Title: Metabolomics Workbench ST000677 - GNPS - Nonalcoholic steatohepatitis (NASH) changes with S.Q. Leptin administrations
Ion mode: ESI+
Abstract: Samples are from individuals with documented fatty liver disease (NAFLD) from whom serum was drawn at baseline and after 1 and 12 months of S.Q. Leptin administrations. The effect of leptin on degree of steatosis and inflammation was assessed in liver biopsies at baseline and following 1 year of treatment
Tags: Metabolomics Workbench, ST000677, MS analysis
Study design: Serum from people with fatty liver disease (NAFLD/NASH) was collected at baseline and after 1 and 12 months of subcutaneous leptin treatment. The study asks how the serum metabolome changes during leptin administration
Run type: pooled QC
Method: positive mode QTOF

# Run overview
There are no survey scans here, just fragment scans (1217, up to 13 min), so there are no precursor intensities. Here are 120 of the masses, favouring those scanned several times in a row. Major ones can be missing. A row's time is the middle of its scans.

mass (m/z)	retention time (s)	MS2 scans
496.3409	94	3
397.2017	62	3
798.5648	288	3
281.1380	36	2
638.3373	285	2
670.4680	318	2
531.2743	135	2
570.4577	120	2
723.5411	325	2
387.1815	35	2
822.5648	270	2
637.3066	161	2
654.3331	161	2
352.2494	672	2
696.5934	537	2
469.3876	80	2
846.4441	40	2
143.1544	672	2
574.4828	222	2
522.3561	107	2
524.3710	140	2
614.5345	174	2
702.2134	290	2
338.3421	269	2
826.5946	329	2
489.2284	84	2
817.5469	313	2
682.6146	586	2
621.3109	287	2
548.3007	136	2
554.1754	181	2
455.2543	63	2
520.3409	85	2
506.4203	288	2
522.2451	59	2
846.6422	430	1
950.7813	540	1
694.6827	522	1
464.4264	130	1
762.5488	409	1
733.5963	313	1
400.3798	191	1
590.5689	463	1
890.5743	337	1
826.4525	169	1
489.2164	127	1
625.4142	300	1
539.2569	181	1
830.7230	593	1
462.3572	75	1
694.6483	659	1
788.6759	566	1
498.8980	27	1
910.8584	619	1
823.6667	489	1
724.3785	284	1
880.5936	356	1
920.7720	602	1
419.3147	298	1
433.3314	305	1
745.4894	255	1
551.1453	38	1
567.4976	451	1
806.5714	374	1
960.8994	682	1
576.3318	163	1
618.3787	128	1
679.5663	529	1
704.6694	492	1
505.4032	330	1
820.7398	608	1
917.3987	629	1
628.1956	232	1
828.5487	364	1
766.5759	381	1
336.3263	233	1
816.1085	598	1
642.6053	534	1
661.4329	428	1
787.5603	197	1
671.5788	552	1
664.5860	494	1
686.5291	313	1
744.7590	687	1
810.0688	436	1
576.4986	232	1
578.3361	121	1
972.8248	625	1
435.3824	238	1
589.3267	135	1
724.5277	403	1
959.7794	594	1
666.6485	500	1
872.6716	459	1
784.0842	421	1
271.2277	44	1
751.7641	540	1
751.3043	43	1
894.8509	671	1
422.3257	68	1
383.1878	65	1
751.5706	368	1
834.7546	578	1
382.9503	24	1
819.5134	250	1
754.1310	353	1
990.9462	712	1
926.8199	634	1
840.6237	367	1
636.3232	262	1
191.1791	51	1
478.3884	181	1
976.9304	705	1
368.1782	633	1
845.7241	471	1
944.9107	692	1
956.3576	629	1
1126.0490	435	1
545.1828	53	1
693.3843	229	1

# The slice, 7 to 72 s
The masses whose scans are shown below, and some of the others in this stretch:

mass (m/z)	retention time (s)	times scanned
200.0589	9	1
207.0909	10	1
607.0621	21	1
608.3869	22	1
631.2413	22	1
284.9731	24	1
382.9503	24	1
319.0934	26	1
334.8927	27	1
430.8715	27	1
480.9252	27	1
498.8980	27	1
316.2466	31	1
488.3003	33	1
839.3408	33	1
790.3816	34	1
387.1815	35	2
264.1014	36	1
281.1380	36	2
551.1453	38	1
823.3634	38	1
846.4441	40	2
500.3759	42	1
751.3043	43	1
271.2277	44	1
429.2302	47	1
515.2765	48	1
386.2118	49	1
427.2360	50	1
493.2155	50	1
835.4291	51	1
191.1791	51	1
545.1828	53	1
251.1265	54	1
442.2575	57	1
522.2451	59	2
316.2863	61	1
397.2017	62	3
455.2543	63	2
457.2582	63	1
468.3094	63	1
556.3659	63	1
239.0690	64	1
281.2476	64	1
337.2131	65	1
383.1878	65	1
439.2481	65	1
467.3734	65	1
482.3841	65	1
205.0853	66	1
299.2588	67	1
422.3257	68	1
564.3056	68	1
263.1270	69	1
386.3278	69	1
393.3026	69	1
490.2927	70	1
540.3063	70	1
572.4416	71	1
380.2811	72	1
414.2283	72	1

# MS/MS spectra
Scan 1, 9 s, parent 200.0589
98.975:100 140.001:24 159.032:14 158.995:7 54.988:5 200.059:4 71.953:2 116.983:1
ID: Probably not a sample metabolite as such: calcium adduct ion, CaC7H14NO3+.

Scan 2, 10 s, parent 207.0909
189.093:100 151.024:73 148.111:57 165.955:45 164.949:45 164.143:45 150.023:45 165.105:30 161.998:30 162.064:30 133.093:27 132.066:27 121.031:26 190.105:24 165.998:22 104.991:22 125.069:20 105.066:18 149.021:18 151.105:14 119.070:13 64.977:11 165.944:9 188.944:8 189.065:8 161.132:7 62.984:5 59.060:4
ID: No formula scored well. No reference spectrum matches.

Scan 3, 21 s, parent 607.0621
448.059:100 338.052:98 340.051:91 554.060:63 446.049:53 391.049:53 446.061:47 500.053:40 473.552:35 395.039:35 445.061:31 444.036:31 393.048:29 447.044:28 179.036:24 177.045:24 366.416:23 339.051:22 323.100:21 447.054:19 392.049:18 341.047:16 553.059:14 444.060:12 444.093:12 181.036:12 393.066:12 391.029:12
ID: Likely inorganic or metal-containing ion. This scan alone may not settle the call.

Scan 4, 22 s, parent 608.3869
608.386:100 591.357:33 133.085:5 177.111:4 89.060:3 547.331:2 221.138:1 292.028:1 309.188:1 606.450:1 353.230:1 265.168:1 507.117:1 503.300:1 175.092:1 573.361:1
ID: Tentatively HO-PEG13-OH, OCCOCCOCCOCCOCCOCCOCCOCCOCCOCCOCCOCCOCCO (C26H54O14, [M+NH4]+).
Peak formulas, by exact mass: 608.386 = C26H58NO14+ (precursor) | 591.357 = C26H55O14+ | 547.331 = C24H51O13+ | 221.138 = C10H21O5+ | 177.111 = C8H17O4+ | 133.085 = C6H13O3+ | 89.060 = C4H9O2+
Candidates for C26H54O14 [M+NH4]+, with the chance of each: HO-PEG13-OH, OCCOCCOCCOCCOCCOCCOCCOCCOCCOCCOCCOCCOCCO (0.68) | not listed (0.32)

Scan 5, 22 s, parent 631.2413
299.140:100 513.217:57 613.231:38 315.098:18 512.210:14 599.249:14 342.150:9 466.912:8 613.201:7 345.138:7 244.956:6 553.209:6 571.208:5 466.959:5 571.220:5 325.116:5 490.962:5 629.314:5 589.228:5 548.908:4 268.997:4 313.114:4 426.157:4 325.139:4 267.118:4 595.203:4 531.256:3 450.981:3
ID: Precursor loses H2O to 613.231. Tentative formulas, best first: C33H35N4O9+, score 0.16. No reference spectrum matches.

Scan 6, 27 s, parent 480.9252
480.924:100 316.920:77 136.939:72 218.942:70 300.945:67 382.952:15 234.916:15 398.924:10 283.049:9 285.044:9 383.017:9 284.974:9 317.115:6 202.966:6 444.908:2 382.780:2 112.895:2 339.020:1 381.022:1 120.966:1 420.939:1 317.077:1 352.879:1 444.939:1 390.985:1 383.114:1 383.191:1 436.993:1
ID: Likely inorganic or metal-containing ion.

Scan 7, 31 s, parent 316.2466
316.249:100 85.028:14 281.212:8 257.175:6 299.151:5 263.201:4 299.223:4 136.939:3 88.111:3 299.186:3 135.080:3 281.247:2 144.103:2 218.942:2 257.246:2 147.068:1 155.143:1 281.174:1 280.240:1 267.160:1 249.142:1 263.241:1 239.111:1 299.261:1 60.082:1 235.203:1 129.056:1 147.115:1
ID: Tentative composition C17H34NO4+.
Peak formulas, by exact mass: 316.249 = C17H34NO4+ (precursor) | 299.223 = C17H31O4+ | 281.212 = C17H29O3+ | 263.201 = C17H27O2+ | 257.246 = C16H33O2+ | 257.175 = C14H25O4+ | 155.143 = C10H19O+ | 144.103 = C7H14NO2+ | 135.080 = C9H11O+ | 88.111 = C5H14N+ | 85.028 = C4H5O2+

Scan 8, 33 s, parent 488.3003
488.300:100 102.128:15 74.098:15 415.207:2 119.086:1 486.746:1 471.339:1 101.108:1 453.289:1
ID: Small ions: 119.086 C9H11+, 102.128 C6H16N+. No formula scored well. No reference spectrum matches.

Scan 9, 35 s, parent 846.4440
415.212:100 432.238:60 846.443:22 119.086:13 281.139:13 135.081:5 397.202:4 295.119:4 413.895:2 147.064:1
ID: Small ions: 135.081 C9H11O+, 119.086 C9H11+. No formula scored well. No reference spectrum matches.

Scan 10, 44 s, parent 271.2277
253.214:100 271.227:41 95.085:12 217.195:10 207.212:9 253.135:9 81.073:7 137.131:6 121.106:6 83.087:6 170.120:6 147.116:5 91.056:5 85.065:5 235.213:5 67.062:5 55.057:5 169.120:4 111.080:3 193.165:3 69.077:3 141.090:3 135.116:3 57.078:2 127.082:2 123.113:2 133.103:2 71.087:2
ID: Tentative composition C16H31O3+.

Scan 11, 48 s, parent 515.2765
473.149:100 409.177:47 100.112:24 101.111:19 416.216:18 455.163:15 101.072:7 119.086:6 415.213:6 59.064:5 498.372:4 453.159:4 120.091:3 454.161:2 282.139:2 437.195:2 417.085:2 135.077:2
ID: Small ions: 119.086 C9H11+, 101.072 C4H9N2O+, 100.112 C6H14N+. No formula scored well. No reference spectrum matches.

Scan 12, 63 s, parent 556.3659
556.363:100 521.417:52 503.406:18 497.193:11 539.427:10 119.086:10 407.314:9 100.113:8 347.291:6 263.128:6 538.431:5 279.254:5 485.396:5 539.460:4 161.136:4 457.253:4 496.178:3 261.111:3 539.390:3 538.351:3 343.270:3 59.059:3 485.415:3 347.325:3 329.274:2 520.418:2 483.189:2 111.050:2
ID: Small ions: 119.086 C9H11+, 100.113 C6H14N+. No formula scored well. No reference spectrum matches.

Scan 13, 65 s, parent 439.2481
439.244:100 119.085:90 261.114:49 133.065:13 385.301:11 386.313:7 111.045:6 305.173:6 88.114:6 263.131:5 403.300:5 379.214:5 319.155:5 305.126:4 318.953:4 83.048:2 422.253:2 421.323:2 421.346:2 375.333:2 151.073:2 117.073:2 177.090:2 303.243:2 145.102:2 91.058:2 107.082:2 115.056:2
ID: Small ions: 119.085 C9H11+, 111.045 C6H7O2+. No formula scored well. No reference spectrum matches.

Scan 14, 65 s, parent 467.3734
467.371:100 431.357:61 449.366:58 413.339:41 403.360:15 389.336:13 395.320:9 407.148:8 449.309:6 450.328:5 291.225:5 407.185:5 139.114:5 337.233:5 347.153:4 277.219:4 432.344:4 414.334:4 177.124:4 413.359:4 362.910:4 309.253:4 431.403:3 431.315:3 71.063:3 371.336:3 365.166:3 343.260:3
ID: Tentative composition C28H51O5+. This scan alone may not settle the call.

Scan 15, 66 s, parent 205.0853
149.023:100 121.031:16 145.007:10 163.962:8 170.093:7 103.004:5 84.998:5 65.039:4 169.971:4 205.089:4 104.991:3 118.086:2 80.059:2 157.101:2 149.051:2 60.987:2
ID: Ion C12H13O3+, likely [M+H]+ of C12H12O3; structure open. This scan alone may not settle the call.
Peak formulas, by exact mass: 149.023 = C8H5O3+ | 65.039 = C5H5+
Candidates for C12H14O4 [M+H-H2O]+, with the chance of each: Diethyl phthalate, CCOC(=O)c1ccccc1C(=O)OCC (0.07) | Monobutyl phthalate, CCCCOC(=O)c1ccccc1C(=O)O (0.03) | not listed (0.90)

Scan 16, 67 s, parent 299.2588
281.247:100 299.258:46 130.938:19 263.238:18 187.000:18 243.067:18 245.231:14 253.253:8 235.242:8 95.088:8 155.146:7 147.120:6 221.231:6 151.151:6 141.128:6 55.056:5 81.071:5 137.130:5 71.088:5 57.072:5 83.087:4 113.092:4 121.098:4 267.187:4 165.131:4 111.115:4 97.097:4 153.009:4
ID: Ion C18H35O3+, likely [M+H]+ of C18H34O3; structure open. This scan alone may not settle the call.
Peak formulas, by exact mass: 299.258 = C18H35O3+ (precursor) | 281.247 = C18H33O2+ | 263.238 = C18H31O+ | 253.253 = C17H33O+ | 235.242 = C17H31+ | 141.128 = C9H17O+
Candidates for C18H34O3 [M+H]+, with the chance of each: 10-Oxooctadecanoic acid, CCCCCCCCC(=O)CCCCCCCCC(=O)O (0.12) | FA 18:1+1O, CCCCCCCCC1OC1CCCCCCCC(=O)O (0.09) | 8-oxo-octadecanoic acid, CCCCCCCCCCC(=O)CCCCCCC(=O)O (0.04) | 9-Oxooctadecanoic acid, CCCCCCCCCC(=O)CCCCCCCC(=O)O (0.04) | not listed (0.71)

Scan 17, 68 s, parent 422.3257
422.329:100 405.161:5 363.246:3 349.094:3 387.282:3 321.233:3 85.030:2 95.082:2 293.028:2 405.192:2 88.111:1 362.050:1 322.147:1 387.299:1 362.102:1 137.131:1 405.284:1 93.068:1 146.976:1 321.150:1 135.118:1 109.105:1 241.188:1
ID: Small ions: 135.118 C10H15+, 88.111 C5H14N+. No formula scored well. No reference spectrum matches.

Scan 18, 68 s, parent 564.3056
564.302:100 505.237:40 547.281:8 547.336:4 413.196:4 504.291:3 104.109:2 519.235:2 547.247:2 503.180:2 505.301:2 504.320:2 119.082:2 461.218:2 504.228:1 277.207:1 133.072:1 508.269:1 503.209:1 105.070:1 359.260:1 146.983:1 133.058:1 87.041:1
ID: Tentative composition C28H48NNaO7P+. Another ion of the same compound would help confirm this.

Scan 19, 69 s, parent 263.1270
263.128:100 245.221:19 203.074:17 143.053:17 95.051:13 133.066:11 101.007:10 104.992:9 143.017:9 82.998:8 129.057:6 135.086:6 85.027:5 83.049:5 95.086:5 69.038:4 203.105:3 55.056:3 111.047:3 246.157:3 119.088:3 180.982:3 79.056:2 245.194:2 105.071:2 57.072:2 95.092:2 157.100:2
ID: Tentative composition C15H19O4+. This scan alone may not settle the call.

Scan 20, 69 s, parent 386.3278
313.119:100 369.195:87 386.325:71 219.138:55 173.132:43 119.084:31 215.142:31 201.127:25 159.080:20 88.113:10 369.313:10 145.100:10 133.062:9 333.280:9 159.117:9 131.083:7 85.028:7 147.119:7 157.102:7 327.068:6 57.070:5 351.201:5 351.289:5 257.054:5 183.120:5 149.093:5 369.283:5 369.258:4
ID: Small ions: 173.132 C13H17+, 159.117 C12H15+, 145.100 C11H13+, 85.028 C4H5O2+, 57.070 C4H9+. No formula scored well. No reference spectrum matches.

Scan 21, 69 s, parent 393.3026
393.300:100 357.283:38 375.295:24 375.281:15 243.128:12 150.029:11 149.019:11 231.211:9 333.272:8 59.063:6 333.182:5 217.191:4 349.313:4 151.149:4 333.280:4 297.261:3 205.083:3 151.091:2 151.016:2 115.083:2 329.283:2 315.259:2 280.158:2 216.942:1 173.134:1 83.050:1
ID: Tentative composition C24H41O4+. This scan alone may not settle the call.

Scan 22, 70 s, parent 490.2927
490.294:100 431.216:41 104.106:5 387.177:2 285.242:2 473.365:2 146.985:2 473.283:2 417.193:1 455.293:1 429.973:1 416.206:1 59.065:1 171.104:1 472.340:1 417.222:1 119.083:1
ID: Precursor loses C3H9N to 431.216. Small ions: 104.106 C5H14NO+. No formula scored well. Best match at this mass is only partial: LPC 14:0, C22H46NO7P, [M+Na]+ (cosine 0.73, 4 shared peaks).

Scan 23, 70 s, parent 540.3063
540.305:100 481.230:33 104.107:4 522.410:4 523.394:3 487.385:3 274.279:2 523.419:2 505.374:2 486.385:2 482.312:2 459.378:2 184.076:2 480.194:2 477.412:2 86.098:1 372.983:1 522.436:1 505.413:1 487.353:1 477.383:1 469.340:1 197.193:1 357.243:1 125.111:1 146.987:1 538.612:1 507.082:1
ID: Tentative composition C26H48NNaO7P+. Likely class: Glycerophospholipids. This scan alone may not settle the call.
Peak formulas, by exact mass: 540.305 = C26H48NNaO7P+ (precursor) | 481.230 = C23H39NaO7P+ | 184.076 = C12H10NO+ | 104.107 = C5H14NO+

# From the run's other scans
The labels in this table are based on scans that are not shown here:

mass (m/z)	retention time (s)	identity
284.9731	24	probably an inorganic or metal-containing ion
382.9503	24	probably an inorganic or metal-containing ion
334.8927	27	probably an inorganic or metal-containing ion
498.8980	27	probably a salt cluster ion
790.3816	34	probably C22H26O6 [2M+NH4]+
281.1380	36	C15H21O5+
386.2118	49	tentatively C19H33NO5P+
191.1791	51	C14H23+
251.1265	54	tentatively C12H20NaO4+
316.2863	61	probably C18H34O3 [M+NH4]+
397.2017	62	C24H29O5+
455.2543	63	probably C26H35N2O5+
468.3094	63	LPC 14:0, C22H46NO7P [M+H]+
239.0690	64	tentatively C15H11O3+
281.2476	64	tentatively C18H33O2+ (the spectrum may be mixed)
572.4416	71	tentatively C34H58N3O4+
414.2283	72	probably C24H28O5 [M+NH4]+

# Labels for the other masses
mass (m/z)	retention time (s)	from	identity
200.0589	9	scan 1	probably a calcium adduct ion
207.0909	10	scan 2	unlabelled
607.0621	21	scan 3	probably an inorganic or metal-containing ion
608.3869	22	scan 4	tentatively HO-PEG13-OH, C26H54O14 [M+NH4]+, usually a lab contaminant
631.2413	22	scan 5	unlabelled
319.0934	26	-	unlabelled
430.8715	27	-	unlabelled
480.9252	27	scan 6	probably an inorganic or metal-containing ion
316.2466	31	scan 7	tentatively C17H34NO4+
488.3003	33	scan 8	unlabelled
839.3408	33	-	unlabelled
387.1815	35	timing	probably [M+H]+ of the molecule that gives 790.3816 (C22H26O6)
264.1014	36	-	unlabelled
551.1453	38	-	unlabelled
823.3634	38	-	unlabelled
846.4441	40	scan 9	unlabelled
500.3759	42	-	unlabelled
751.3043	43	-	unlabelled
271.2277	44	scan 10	tentatively C16H31O3+
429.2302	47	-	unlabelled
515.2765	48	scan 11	unlabelled
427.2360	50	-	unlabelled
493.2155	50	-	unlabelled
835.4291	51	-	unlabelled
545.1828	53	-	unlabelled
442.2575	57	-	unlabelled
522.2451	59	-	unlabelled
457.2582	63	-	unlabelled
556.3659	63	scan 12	unlabelled
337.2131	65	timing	probably [M+K]+ of the molecule that gives 299.2588 (C18H34O3)
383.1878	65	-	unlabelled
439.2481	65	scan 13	unlabelled
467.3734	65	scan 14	tentatively C28H51O5+
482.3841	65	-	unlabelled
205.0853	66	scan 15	probably C12H12O3 [M+H]+
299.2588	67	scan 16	probably C18H34O3 [M+H]+
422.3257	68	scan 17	unlabelled
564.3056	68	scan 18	tentatively C28H48NNaO7P+
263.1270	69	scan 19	tentatively C15H19O4+
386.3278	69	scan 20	unlabelled
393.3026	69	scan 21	tentatively C24H41O4+
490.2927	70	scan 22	unlabelled
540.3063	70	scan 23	tentatively C26H48NNaO7P+
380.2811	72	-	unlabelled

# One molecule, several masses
- At 34 s, 2 masses probably come from one molecule, C22H26O6: 790.3816 [2M+NH4]+ and 387.1815 [M+H]+.
- At 67 s, 2 masses probably come from one molecule, C18H34O3: 299.2588 [M+H]+ and 337.2131 [M+K]+.